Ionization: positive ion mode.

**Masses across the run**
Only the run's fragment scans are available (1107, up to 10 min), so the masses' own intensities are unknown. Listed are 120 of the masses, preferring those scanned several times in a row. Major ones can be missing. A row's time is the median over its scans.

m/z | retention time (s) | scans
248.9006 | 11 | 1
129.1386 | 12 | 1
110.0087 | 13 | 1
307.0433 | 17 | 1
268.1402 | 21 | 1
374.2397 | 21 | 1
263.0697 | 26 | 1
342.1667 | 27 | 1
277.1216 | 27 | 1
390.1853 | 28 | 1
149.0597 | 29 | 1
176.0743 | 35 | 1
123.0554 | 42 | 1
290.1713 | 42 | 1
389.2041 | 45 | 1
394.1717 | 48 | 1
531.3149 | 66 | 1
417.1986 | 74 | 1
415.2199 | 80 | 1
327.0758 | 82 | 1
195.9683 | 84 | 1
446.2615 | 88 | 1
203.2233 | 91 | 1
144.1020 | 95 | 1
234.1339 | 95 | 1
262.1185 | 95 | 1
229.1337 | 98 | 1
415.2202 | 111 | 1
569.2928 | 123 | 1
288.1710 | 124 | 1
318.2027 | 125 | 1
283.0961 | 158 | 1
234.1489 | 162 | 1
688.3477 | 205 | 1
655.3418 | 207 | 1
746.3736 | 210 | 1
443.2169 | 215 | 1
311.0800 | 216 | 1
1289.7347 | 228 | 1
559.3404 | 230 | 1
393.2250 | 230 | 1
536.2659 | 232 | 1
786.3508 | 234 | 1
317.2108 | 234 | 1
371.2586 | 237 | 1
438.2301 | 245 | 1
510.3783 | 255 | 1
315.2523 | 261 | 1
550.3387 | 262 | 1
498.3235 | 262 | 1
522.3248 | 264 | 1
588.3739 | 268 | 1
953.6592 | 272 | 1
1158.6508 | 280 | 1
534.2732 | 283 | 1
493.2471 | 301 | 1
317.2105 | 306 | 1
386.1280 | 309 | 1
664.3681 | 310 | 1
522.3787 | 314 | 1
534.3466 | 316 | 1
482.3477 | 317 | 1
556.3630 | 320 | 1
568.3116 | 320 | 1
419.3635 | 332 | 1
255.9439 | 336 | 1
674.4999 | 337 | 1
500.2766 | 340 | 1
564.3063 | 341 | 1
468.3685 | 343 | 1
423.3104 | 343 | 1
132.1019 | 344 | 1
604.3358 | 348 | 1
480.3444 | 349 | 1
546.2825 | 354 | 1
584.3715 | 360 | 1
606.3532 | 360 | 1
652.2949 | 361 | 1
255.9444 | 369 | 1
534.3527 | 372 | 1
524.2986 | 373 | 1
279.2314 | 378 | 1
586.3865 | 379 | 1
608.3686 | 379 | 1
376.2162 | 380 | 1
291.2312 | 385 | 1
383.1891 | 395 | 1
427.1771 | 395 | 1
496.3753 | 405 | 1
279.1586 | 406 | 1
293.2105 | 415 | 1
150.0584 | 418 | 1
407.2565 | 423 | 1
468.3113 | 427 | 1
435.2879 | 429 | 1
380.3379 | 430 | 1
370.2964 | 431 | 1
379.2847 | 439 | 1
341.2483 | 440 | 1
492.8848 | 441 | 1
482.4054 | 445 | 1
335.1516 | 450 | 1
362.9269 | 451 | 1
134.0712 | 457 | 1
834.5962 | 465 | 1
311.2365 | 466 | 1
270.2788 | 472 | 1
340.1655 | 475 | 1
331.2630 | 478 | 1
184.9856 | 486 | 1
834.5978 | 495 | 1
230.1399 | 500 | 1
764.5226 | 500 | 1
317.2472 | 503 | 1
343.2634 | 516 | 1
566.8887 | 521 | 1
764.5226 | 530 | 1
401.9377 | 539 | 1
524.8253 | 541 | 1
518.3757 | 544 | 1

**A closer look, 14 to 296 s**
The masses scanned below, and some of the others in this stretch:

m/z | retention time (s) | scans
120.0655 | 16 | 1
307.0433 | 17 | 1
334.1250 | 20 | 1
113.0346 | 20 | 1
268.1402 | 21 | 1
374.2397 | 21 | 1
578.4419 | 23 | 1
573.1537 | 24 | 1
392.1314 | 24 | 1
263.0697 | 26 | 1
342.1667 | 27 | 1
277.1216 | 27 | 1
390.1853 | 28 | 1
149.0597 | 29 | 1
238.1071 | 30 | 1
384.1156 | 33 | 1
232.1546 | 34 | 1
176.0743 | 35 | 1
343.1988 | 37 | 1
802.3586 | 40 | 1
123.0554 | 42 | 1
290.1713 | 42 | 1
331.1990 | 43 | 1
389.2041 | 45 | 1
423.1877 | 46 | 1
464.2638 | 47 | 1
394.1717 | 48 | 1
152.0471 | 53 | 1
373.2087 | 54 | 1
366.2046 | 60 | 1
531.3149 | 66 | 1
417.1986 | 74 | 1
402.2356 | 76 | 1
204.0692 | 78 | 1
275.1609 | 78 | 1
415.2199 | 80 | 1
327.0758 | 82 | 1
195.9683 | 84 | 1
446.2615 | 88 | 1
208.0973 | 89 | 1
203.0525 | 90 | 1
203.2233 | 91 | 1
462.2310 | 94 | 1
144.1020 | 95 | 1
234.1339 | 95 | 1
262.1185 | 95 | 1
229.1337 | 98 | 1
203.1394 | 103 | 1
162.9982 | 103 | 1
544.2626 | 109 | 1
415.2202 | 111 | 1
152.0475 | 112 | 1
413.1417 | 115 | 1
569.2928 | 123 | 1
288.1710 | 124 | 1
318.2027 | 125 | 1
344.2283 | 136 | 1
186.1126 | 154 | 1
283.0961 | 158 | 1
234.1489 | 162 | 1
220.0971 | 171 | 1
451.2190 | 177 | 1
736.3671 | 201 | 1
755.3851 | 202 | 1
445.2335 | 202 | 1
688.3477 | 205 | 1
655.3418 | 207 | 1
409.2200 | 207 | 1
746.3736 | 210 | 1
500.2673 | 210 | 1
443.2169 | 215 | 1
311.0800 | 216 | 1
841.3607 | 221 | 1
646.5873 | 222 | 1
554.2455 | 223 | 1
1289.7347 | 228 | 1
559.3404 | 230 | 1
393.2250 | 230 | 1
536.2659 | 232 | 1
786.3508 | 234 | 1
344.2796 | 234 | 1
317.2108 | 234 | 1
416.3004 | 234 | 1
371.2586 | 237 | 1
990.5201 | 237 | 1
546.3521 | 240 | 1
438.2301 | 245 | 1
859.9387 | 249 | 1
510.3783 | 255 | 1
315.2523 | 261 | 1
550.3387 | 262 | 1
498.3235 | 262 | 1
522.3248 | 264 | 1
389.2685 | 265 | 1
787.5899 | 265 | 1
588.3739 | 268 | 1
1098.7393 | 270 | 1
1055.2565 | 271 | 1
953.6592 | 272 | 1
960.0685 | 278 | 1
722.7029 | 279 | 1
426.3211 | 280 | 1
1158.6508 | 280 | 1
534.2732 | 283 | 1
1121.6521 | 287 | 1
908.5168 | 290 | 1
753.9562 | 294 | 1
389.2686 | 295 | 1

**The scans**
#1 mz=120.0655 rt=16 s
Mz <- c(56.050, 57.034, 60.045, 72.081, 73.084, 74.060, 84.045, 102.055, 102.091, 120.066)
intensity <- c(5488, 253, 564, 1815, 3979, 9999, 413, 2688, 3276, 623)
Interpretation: Ion formula C4H10NO3+; adduct and structure open. Estimated probability 1.00. Class: Carboxylic acids and derivatives.
Fragment ions: 120.066 = C4H10NO3+ (precursor); 102.055 = C4H8NO2+ (H2O lost); 84.045 = C4H6NO+ (2 H2O lost); 74.060 = C3H8NO+ (CH2O2 lost); 60.045 = C2H6NO+ (C2H4O2 lost); 56.050 = C3H6N+ (CH2O2 + H2O lost)

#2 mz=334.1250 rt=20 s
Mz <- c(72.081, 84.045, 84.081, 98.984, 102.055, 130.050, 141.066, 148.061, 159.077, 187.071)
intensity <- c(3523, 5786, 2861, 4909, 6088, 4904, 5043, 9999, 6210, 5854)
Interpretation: Ion C12H20N3O8+, likely [M+H]+ of C12H19N3O8; structure open. Estimated probability 0.97.
Fragment ions: 187.071 = C7H11N2O4+; 159.077 = C6H11N2O3+; 148.061 = C5H10NO4+; 141.066 = C6H9N2O2+; 130.050 = C5H8NO3+; 102.055 = C4H8NO2+; 84.081 = C5H10N+; 84.045 = C4H6NO+; 72.081 = C4H10N+
Structure candidates for C12H19N3O8 [M+H]+, most likely first: Asp-Ala-Glu, CC(NC(=O)C(N)CC(=O)O)C(=O)NC(CCC(=O)O)C(=O)O, p=0.50; Ala-Asp-Glu, CC(N)C(=O)NC(CC(=O)O)C(=O)NC(CCC(=O)O)C(=O)O, p=0.04; not listed, p=0.46

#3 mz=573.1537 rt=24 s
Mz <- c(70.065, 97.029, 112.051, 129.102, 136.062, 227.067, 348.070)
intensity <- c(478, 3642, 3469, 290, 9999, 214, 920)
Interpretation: Low-mass fragments fit 136.062 C5H6N5+, 112.051 C4H6N3O+, 97.029 C5H5O2+.

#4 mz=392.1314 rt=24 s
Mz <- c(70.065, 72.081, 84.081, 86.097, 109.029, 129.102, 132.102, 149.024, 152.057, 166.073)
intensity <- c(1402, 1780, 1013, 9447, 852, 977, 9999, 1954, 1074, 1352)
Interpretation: Low-mass fragments fit 166.073 C6H8N5O+, 132.102 C6H14NO2+, 129.102 C6H13N2O+, 109.029 C6H5O2+, 86.097 C5H12N+, 84.081 C5H10N+, 72.081 C4H10N+, 70.065 C4H8N+. Ranked ion formulas (unconfirmed): C15H26N3O5S2+, score 0.08.

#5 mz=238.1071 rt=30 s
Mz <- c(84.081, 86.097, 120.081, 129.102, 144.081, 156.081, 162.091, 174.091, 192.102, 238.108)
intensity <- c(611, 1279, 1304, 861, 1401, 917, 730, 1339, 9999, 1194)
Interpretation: Level 3: related to the [M+H]+ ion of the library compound, O=C(O)C(Cc1ccccc1)NCC(O)CO, with -H2 (-2.0157 Da). 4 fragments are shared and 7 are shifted. Ion C12H16NO4+, neutral C12H15NO4. The formula is firmer than the structure.
Fragment ions: 238.108 = C12H16NO4+ (precursor); 192.102 = C11H14NO2+ (CH2O2 lost); 174.091 = C11H12NO+ (CH2O2 + H2O lost); 156.081 = C11H10N+; 144.081 = C10H10N+ (C2H6O4 lost); 120.081 = C8H10N+

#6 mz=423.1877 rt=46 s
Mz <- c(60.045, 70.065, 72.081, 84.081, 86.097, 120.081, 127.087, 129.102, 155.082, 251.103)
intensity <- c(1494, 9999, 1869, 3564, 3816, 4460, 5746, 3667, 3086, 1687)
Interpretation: Ion C19H27N4O7+, likely [M+H]+ of C19H26N4O7; structure open. Estimated probability 0.97. Class: Polypeptides.
Fragment ions: 251.103 = C12H15N2O4+; 155.082 = C7H11N2O2+; 129.102 = C6H13N2O+; 127.087 = C6H11N2O+; 120.081 = C8H10N+; 86.097 = C5H12N+; 84.081 = C5H10N+; 72.081 = C4H10N+; 70.065 = C4H8N+; 60.045 = C2H6NO+
Structure candidates for C19H26N4O7 [M+H]+, most likely first: NCC(=O)N1CCCC1C(=O)NC(CO)C(=O)NC(Cc1ccc(O)cc1)C(=O)O (in silico), p=0.13; NCC(=O)N1CCCC1C(=O)NC(Cc1ccc(O)cc1)C(=O)NC(CO)C(=O)O (in silico), p=0.03; O=C(CNC(=O)C1CCCN1)NC(CO)C(=O)NC(Cc1ccc(O)cc1)C(=O)O (in silico), p=0.03; not listed, p=0.81

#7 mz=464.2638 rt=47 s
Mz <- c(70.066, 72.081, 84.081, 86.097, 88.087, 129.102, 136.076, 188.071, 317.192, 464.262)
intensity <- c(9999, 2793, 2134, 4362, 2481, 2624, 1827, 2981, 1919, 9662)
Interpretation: Ion C21H34N7O5+, likely [M+H]+ of C21H33N7O5; structure open. Estimated probability 0.85. Class: Polypeptides.
Fragment ions: 464.262 = C21H34N7O5+ (precursor); 317.192 = C12H25N6O4+; 188.071 = C11H10NO2+; 136.076 = C8H10NO+; 129.102 = C6H13N2O+; 88.087 = C3H10N3+; 86.097 = C5H12N+; 84.081 = C5H10N+; 72.081 = C4H10N+; 70.066 = C4H8N+

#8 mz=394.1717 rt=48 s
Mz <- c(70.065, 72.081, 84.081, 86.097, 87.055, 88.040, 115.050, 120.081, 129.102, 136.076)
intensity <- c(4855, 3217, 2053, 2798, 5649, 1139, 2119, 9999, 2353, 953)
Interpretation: Ion C17H24N5O6+, likely [M+H]+ of C17H23N5O6; structure open. Estimated probability 0.90.
Fragment ions: 136.076 = C8H10NO+; 129.102 = C6H13N2O+; 120.081 = C8H10N+; 115.050 = C4H7N2O2+; 88.040 = C3H6NO2+; 87.055 = C3H7N2O+; 86.097 = C5H12N+; 84.081 = C5H10N+; 72.081 = C4H10N+; 70.065 = C4H8N+
Structure candidates for C17H23N5O6 [M+H]+, most likely first: Asn-Asn-Phe, NC(=O)CC(N)C(=O)NC(CC(N)=O)C(=O)NC(Cc1ccccc1)C(=O)O, p=0.09; NCC(=O)NCC(=O)NC(CC(N)=O)C(=O)NC(Cc1ccccc1)C(=O)O (in silico), p=0.08; not listed, p=0.83

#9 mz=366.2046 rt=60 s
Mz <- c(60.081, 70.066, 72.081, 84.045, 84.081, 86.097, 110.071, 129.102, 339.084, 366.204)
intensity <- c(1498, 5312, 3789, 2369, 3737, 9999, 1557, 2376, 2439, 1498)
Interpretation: [M+H]+ of C18H27N3O5; a weak lead is Leu-Ala-Tyr, CC(C)CC(N)C(=O)NC(C)C(=O)NC(Cc1ccc(O)cc1)C(=O)O or something close to it. Estimated probability 0.51. Class: Polypeptides.
Fragment ions: 366.204 = C18H28N3O5+ (precursor); 129.102 = C6H13N2O+; 110.071 = C5H8N3+; 86.097 = C5H12N+; 84.081 = C5H10N+; 84.045 = C4H6NO+; 72.081 = C4H10N+; 70.066 = C4H8N+; 60.081 = C3H10N+

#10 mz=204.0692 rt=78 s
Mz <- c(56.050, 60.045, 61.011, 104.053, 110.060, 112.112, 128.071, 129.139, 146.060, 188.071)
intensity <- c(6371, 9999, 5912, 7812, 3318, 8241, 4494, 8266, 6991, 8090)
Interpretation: Ion formula C8H14NO3S+; adduct and structure open. Another ion of the same compound would help confirm this. Estimated probability 0.97.
Fragment ions: 128.071 = C6H10NO2+ (C2H4OS lost); 112.112 = C7H14N+ (CO3S lost); 110.060 = C6H8NO+ (C2H6O2S lost); 104.053 = C4H10NS+; 61.011 = C2H5S+; 60.045 = C2H6NO+; 56.050 = C3H6N+

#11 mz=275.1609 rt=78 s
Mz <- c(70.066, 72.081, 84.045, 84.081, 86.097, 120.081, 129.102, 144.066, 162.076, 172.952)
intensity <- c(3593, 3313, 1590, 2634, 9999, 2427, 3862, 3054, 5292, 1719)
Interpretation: Ion C12H23N2O5+, likely [M+H]+ of C12H22N2O5; structure open. Estimated probability 0.95. Class: Carboxylic acids and derivatives.
Fragment ions: 162.076 = C6H12NO4+; 144.066 = C6H10NO3+; 129.102 = C6H13N2O+; 120.081 = C8H10N+; 86.097 = C5H12N+; 84.081 = C5H10N+; 84.045 = C4H6NO+; 72.081 = C4H10N+; 70.066 = C4H8N+

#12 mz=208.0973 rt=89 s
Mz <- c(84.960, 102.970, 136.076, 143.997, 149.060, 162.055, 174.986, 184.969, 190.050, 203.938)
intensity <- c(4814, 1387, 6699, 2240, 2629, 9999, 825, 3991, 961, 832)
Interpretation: Ion formula C11H14NO3+; adduct and structure open. Estimated probability 0.90.
Fragment ions: 162.055 = C9H8NO2+ (C2H6O lost); 149.060 = C9H9O2+ (C2H5NO lost); 136.076 = C8H10NO+ (C3H4O2 lost)

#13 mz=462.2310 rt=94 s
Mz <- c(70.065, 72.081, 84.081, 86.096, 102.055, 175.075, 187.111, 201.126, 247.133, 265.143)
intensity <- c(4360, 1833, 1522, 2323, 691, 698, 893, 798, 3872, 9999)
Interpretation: Ion formula C21H36NO10+; adduct and structure open. Estimated probability 0.92. Class: Prenol lipids.
Fragment ions: 265.143 = C15H21O4+; 247.133 = C15H19O3+; 187.111 = C13H15O+; 175.075 = C11H11O2+

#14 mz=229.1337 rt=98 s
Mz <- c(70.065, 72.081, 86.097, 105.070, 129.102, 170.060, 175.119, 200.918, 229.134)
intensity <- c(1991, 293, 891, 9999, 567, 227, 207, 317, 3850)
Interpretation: Ion formula probably C14H17N2O+. Estimated probability 0.53.
Fragment ions: 229.134 = C14H17N2O+ (precursor); 129.102 = C6H13N2O+; 105.070 = C8H9+; 86.097 = C5H12N+; 70.065 = C4H8N+

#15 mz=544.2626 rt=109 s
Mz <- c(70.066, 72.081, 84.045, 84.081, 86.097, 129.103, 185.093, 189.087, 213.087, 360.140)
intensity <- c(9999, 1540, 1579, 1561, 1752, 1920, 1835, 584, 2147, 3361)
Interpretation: Ion C23H38N5O10+, likely [M+H]+ of C23H37N5O10; structure open. Estimated probability 0.98. Class: Polypeptides.
Fragment ions: 360.140 = C14H22N3O8+; 213.087 = C9H13N2O4+; 189.087 = C7H13N2O4+; 185.093 = C8H13N2O3+; 129.103 = C6H13N2O+; 86.097 = C5H12N+; 84.081 = C5H10N+; 84.045 = C4H6NO+; 72.081 = C4H10N+; 70.066 = C4H8N+

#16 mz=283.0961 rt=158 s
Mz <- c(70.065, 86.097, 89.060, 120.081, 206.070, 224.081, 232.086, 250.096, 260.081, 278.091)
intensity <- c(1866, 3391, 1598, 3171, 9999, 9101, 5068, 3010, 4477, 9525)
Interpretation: Low-mass fragments fit 120.081 C8H10N+, 89.060 C4H9O2+, 86.097 C5H12N+, 70.065 C4H8N+.

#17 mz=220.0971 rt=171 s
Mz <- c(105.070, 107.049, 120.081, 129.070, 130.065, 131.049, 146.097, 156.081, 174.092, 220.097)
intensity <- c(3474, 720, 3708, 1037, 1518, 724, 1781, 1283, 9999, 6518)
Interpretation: Ion formula C12H14NO3+; adduct and structure open. Estimated probability 0.98. Class: Carboxylic acids and derivatives.
Fragment ions: 220.097 = C12H14NO3+ (precursor); 174.092 = C11H12NO+ (CH2O2 lost); 156.081 = C11H10N+ (CH2O2 + H2O lost); 146.097 = C10H12N+ (C2H2O3 lost); 131.049 = C9H7O+ (C3H7NO2 lost); 130.065 = C9H8N+ (C3H6O3 lost); 129.070 = C10H9+ (C2H5NO3 lost); 120.081 = C8H10N+; 107.049 = C7H7O+; 105.070 = C8H9+

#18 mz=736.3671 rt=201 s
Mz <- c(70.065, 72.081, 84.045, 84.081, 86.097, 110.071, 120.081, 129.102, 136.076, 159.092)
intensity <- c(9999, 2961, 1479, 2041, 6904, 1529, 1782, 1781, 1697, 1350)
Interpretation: Low-mass fragments fit 159.092 C10H11N2+, 136.076 C8H10NO+, 129.102 C6H13N2O+, 120.081 C8H10N+, 110.071 C5H8N3+, 86.097 C5H12N+, 84.081 C5H10N+, 84.045 C4H6NO+, 72.081 C4H10N+, 70.065 C4H8N+.

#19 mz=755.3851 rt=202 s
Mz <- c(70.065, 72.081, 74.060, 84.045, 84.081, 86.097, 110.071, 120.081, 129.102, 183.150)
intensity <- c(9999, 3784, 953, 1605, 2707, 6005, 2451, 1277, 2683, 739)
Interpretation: Low-mass fragments fit 129.102 C6H13N2O+, 120.081 C8H10N+, 110.071 C5H8N3+, 86.097 C5H12N+, 84.081 C5H10N+, 84.045 C4H6NO+, 74.060 C3H8NO+, 72.081 C4H10N+, 70.065 C4H8N+.

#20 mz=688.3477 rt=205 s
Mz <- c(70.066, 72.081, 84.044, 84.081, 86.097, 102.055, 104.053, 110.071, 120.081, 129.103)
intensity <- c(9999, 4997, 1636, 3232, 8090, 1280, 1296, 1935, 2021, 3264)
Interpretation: Low-mass fragments fit 129.103 C6H13N2O+, 120.081 C8H10N+, 110.071 C5H8N3+, 102.055 C4H8NO2+, 86.097 C5H12N+, 84.081 C5H10N+, 84.044 C4H6NO+, 72.081 C4H10N+, 70.066 C4H8N+.

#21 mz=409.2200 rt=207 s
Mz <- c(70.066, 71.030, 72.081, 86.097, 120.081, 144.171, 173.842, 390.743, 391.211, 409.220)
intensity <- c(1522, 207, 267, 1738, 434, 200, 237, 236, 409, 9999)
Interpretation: Neutral losses: H2O to 391.211. Low-mass fragments fit 120.081 C8H10N+, 86.097 C5H12N+, 72.081 C4H10N+, 70.066 C4H8N+. Ranked ion formulas (unconfirmed): C21H28F3N4O+, score 0.23.

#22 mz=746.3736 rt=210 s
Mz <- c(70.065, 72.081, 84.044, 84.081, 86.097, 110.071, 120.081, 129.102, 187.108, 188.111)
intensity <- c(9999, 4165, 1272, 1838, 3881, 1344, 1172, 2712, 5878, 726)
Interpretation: Low-mass fragments fit 129.102 C6H13N2O+, 120.081 C8H10N+, 110.071 C5H8N3+, 86.097 C5H12N+, 84.081 C5H10N+, 84.044 C4H6NO+, 72.081 C4H10N+, 70.065 C4H8N+.

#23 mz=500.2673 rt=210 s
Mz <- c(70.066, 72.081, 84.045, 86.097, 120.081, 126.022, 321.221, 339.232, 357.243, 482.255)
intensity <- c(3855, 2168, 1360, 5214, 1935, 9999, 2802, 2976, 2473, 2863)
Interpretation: Ion formula probably C25H42NO7S+. Estimated probability 0.59.
Fragment ions: 357.243 = C23H33O3+; 339.232 = C23H31O2+; 321.221 = C23H29O+; 126.022 = C2H8NO3S+; 120.081 = C8H10N+; 86.097 = C5H12N+; 84.045 = C4H6NO+; 72.081 = C4H10N+; 70.066 = C4H8N+

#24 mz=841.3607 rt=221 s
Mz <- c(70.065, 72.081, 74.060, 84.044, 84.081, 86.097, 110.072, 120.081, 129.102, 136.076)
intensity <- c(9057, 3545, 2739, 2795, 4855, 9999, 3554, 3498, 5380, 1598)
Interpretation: Low-mass fragments fit 136.076 C8H10NO+, 129.102 C6H13N2O+, 120.081 C8H10N+, 110.072 C5H8N3+, 86.097 C5H12N+, 84.081 C5H10N+, 84.044 C4H6NO+, 74.060 C3H8NO+, 72.081 C4H10N+, 70.065 C4H8N+.

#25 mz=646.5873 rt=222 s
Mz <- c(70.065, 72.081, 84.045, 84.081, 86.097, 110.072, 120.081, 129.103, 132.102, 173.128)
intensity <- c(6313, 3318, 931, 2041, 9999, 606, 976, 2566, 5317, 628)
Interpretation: Low-mass fragments fit 132.102 C6H14NO2+, 129.103 C6H13N2O+, 120.081 C8H10N+, 110.072 C5H8N3+, 86.097 C5H12N+, 84.081 C5H10N+, 84.045 C4H6NO+, 72.081 C4H10N+, 70.065 C4H8N+. Ranked ion formulas (unconfirmed): C40H76N3O3+, score 0.15.

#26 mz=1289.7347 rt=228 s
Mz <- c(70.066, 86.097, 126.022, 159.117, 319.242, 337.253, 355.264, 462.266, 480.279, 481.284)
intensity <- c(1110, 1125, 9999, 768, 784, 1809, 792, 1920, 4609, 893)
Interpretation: Ion C64H102N10NaO16+, likely [2M+Na]+ of C32H51N5O8; structure open. Another ion of the same compound would help confirm this. Estimated probability 0.77.
Fragment ions: 337.253 = C24H33O+; 319.242 = C24H31+; 159.117 = C12H15+; 86.097 = C5H12N+; 70.066 = C4H8N+

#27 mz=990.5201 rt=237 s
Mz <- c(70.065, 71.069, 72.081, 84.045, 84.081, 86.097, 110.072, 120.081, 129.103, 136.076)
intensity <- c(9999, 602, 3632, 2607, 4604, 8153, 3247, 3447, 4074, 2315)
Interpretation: Low-mass fragments fit 136.076 C8H10NO+, 129.103 C6H13N2O+, 120.081 C8H10N+, 110.072 C5H8N3+, 86.097 C5H12N+, 84.081 C5H10N+, 84.045 C4H6NO+, 72.081 C4H10N+, 70.065 C4H8N+.

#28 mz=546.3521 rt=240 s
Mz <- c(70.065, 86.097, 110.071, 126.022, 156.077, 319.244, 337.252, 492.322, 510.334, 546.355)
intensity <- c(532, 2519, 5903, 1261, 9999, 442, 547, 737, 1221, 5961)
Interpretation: Ion C30H48N3O6+, likely [M+H]+ of C30H47N3O6; structure open. Estimated probability 0.96.
Fragment ions: 546.355 = C30H48N3O6+ (precursor); 510.334 = C30H44N3O4+ (2 H2O lost); 492.322 = C30H42N3O3+ (3 H2O lost); 337.252 = C24H33O+; 156.077 = C6H10N3O2+; 110.071 = C5H8N3+; 86.097 = C5H12N+; 70.065 = C4H8N+

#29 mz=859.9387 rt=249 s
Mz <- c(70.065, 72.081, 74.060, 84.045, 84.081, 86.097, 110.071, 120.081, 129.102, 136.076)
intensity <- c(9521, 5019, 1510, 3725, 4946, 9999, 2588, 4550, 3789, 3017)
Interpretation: Low-mass fragments fit 136.076 C8H10NO+, 129.102 C6H13N2O+, 120.081 C8H10N+, 110.071 C5H8N3+, 86.097 C5H12N+, 84.081 C5H10N+, 84.045 C4H6NO+, 74.060 C3H8NO+, 72.081 C4H10N+, 70.065 C4H8N+.

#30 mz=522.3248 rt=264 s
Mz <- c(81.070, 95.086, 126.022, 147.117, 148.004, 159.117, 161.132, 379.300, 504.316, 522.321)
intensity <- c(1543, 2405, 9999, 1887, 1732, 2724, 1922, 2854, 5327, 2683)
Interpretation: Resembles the [M+H-2H2O]+ spectrum of taurohyocholic acid (CC(CCC(=O)NCCS(=O)(=O)O)C1CCC2C3C(O)C(O)C4CC(O)CCC4(C)C3CCC12C, m/z 480.2778); the precursor differs by +C3H6. (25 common, 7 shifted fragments) Ion formula C29H48NO5S+. Treat the relationship as a lead only.
Fragment ions: 522.321 = C29H48NO5S+ (precursor); 504.316 = C29H46NO4S+ (H2O lost); 379.300 = C27H39O+; 161.132 = C12H17+; 159.117 = C12H15+; 147.117 = C11H15+; 126.022 = C2H8NO3S+; 95.086 = C7H11+; 81.070 = C6H9+

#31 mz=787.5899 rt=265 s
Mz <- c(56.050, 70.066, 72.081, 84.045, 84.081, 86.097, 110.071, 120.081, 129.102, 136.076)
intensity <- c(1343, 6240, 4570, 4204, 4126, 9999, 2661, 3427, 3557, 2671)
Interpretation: Low-mass fragments fit 136.076 C8H10NO+, 129.102 C6H13N2O+, 120.081 C8H10N+, 110.071 C5H8N3+, 86.097 C5H12N+, 84.081 C5H10N+, 84.045 C4H6NO+, 72.081 C4H10N+, 70.066 C4H8N+, 56.050 C3H6N+.

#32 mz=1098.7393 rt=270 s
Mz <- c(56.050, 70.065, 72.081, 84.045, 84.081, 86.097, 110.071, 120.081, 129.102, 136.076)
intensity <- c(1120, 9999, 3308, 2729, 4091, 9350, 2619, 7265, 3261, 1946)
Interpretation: Ion formula probably C55H96N13O10+. Estimated probability 0.68.
Fragment ions: 136.076 = C8H10NO+; 129.102 = C6H13N2O+; 120.081 = C8H10N+; 110.071 = C5H8N3+; 86.097 = C5H12N+; 84.081 = C5H10N+; 84.045 = C4H6NO+; 72.081 = C4H10N+; 70.065 = C4H8N+; 56.050 = C3H6N+

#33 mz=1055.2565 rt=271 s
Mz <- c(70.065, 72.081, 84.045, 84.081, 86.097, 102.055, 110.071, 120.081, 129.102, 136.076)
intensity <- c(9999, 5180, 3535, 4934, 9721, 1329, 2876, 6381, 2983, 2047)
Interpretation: Low-mass fragments fit 136.076 C8H10NO+, 129.102 C6H13N2O+, 120.081 C8H10N+, 110.071 C5H8N3+, 102.055 C4H8NO2+, 86.097 C5H12N+, 84.081 C5H10N+, 84.045 C4H6NO+, 72.081 C4H10N+, 70.065 C4H8N+.

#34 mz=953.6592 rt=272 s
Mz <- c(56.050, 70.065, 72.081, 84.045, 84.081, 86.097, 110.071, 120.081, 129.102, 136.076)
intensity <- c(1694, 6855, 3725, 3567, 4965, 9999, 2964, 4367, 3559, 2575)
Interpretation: Low-mass fragments fit 136.076 C8H10NO+, 129.102 C6H13N2O+, 120.081 C8H10N+, 110.071 C5H8N3+, 86.097 C5H12N+, 84.081 C5H10N+, 84.045 C4H6NO+, 72.081 C4H10N+, 70.065 C4H8N+, 56.050 C3H6N+.

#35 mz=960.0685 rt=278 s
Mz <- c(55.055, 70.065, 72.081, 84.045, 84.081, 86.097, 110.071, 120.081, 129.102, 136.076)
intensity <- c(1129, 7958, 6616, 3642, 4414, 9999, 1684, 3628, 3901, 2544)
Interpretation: Low-mass fragments fit 136.076 C8H10NO+, 129.102 C6H13N2O+, 120.081 C8H10N+, 110.071 C5H8N3+, 86.097 C5H12N+, 84.081 C5H10N+, 84.045 C4H6NO+, 72.081 C4H10N+, 70.065 C4H8N+, 55.055 C4H7+.

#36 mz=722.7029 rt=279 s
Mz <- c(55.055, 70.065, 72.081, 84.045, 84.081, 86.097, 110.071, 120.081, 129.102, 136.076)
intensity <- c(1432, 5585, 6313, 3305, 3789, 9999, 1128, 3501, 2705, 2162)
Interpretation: Low-mass fragments fit 136.076 C8H10NO+, 120.081 C8H10N+, 86.097 C5H12N+, 84.081 C5H10N+, 84.045 C4H6NO+, 72.081 C4H10N+, 70.065 C4H8N+, 55.055 C4H7+. Ranked ion formulas (unconfirmed): C46H92NO4+, score 0.77.

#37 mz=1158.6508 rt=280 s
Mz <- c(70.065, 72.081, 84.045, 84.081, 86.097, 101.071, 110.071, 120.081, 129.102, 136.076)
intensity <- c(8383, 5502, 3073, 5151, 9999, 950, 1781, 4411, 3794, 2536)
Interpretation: Low-mass fragments fit 136.076 C8H10NO+, 129.102 C6H13N2O+, 120.081 C8H10N+, 110.071 C5H8N3+, 101.071 C4H9N2O+, 86.097 C5H12N+, 84.081 C5H10N+, 84.045 C4H6NO+, 72.081 C4H10N+, 70.065 C4H8N+.

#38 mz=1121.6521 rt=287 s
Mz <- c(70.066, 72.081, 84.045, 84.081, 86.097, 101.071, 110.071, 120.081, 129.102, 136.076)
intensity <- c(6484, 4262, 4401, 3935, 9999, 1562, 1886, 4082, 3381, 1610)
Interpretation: Low-mass fragments fit 136.076 C8H10NO+, 129.102 C6H13N2O+, 120.081 C8H10N+, 110.071 C5H8N3+, 101.071 C4H9N2O+, 86.097 C5H12N+, 84.081 C5H10N+, 84.045 C4H6NO+, 72.081 C4H10N+, 70.066 C4H8N+.

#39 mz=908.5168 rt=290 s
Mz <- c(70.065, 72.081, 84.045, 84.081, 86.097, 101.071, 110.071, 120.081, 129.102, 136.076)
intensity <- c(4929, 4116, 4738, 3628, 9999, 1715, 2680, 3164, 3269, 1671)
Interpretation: Low-mass fragments fit 136.076 C8H10NO+, 129.102 C6H13N2O+, 120.081 C8H10N+, 110.071 C5H8N3+, 101.071 C4H9N2O+, 86.097 C5H12N+, 84.081 C5H10N+, 84.045 C4H6NO+, 72.081 C4H10N+, 70.065 C4H8N+.

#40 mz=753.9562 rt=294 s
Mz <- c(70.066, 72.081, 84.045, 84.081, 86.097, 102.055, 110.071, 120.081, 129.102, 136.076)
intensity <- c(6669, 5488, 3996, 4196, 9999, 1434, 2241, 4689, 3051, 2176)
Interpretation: Low-mass fragments fit 136.076 C8H10NO+, 129.102 C6H13N2O+, 120.081 C8H10N+, 110.071 C5H8N3+, 102.055 C4H8NO2+, 86.097 C5H12N+, 84.081 C5H10N+, 84.045 C4H6NO+, 72.081 C4H10N+, 70.066 C4H8N+.

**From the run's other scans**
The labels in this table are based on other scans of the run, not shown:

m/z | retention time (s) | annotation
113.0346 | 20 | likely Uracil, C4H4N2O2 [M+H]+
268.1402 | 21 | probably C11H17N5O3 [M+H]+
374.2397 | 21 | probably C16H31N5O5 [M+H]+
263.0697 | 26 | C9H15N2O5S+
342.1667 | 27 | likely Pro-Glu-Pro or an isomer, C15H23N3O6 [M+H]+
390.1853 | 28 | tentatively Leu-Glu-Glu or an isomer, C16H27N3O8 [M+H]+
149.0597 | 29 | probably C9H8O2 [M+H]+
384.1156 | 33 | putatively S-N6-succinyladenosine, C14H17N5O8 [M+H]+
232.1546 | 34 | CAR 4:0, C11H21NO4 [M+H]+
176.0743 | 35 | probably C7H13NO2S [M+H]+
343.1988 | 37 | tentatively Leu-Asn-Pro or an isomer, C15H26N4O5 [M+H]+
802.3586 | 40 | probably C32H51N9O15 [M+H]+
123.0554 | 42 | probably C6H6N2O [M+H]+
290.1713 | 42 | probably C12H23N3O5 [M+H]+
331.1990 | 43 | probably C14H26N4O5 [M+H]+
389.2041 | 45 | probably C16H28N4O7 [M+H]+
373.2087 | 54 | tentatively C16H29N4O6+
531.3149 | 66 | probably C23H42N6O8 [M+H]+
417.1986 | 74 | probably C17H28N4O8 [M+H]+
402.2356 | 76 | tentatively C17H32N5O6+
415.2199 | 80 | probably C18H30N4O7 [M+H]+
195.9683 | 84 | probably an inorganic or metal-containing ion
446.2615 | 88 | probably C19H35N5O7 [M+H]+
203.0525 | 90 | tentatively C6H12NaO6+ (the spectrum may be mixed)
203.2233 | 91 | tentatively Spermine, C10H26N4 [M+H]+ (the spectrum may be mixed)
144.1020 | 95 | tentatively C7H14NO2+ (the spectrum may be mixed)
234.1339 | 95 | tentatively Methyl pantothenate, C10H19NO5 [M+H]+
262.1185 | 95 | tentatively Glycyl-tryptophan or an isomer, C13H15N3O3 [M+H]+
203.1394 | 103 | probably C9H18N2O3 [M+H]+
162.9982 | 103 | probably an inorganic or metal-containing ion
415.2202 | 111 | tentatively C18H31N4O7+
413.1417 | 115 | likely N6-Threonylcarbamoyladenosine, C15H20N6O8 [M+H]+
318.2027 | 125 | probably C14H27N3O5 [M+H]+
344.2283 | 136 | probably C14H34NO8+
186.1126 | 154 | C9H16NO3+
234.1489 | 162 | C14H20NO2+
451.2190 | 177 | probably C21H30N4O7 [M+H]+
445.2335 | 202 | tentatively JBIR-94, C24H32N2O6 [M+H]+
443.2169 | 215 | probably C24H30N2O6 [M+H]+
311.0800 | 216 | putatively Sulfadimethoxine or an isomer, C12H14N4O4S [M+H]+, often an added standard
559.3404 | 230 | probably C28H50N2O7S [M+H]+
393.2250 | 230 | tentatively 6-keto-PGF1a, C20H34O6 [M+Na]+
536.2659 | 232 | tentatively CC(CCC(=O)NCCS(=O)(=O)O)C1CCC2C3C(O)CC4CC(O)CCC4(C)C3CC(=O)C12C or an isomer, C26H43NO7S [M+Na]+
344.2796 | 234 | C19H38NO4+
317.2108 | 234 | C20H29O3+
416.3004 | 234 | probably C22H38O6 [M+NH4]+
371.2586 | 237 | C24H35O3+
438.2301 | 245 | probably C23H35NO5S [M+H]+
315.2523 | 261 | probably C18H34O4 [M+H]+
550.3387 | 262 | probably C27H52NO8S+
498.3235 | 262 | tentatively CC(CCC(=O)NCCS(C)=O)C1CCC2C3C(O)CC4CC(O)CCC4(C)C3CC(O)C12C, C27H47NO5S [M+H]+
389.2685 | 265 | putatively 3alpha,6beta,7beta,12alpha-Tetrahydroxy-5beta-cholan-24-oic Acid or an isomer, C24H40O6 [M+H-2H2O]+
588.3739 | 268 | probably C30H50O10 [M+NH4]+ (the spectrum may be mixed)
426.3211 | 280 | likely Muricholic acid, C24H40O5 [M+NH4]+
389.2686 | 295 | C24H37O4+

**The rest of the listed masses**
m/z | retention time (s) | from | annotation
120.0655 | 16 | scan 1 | C4H10NO3+
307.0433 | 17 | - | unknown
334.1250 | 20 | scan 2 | probably C12H19N3O8 [M+H]+
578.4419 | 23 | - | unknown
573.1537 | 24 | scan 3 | unknown
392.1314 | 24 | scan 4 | unknown
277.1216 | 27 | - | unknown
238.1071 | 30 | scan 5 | probably C12H15NO4 [M+H]+
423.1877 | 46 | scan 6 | probably C19H26N4O7 [M+H]+
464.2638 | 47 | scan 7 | probably C21H33N7O5 [M+H]+
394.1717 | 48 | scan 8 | probably C17H23N5O6 [M+H]+
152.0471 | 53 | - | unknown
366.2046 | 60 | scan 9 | tentatively Leu-Ala-Tyr or an isomer, C18H27N3O5 [M+H]+
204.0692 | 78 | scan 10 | probably C8H14NO3S+
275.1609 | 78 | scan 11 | probably C12H22N2O5 [M+H]+
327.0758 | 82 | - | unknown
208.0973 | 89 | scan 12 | C11H14NO3+
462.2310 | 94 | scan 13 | C21H36NO10+
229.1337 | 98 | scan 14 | tentatively C14H17N2O+
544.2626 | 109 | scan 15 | probably C23H37N5O10 [M+H]+
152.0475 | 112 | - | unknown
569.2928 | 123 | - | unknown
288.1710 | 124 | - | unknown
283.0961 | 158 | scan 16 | unknown
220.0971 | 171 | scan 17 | C12H14NO3+
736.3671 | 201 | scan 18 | unknown
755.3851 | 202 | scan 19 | unknown
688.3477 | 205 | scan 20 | unknown
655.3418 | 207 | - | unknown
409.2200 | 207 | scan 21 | unknown
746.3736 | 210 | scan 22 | unknown
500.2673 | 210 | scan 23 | tentatively C25H42NO7S+
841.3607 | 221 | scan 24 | unknown
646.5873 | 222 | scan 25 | unknown
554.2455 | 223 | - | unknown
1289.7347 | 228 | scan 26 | probably C32H51N5O8 [2M+Na]+
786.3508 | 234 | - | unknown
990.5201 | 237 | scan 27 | unknown
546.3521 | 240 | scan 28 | probably C30H47N3O6 [M+H]+
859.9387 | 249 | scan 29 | unknown
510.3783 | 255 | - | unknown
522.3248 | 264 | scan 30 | C29H48NO5S+
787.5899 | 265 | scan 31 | unknown
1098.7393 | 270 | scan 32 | tentatively C55H96N13O10+
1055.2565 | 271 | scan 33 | unknown
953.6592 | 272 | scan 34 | unknown
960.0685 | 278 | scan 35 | unknown
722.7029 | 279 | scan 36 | unknown
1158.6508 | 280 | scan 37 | unknown
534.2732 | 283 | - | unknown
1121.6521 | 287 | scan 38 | unknown
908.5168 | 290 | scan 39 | unknown
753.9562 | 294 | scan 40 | unknown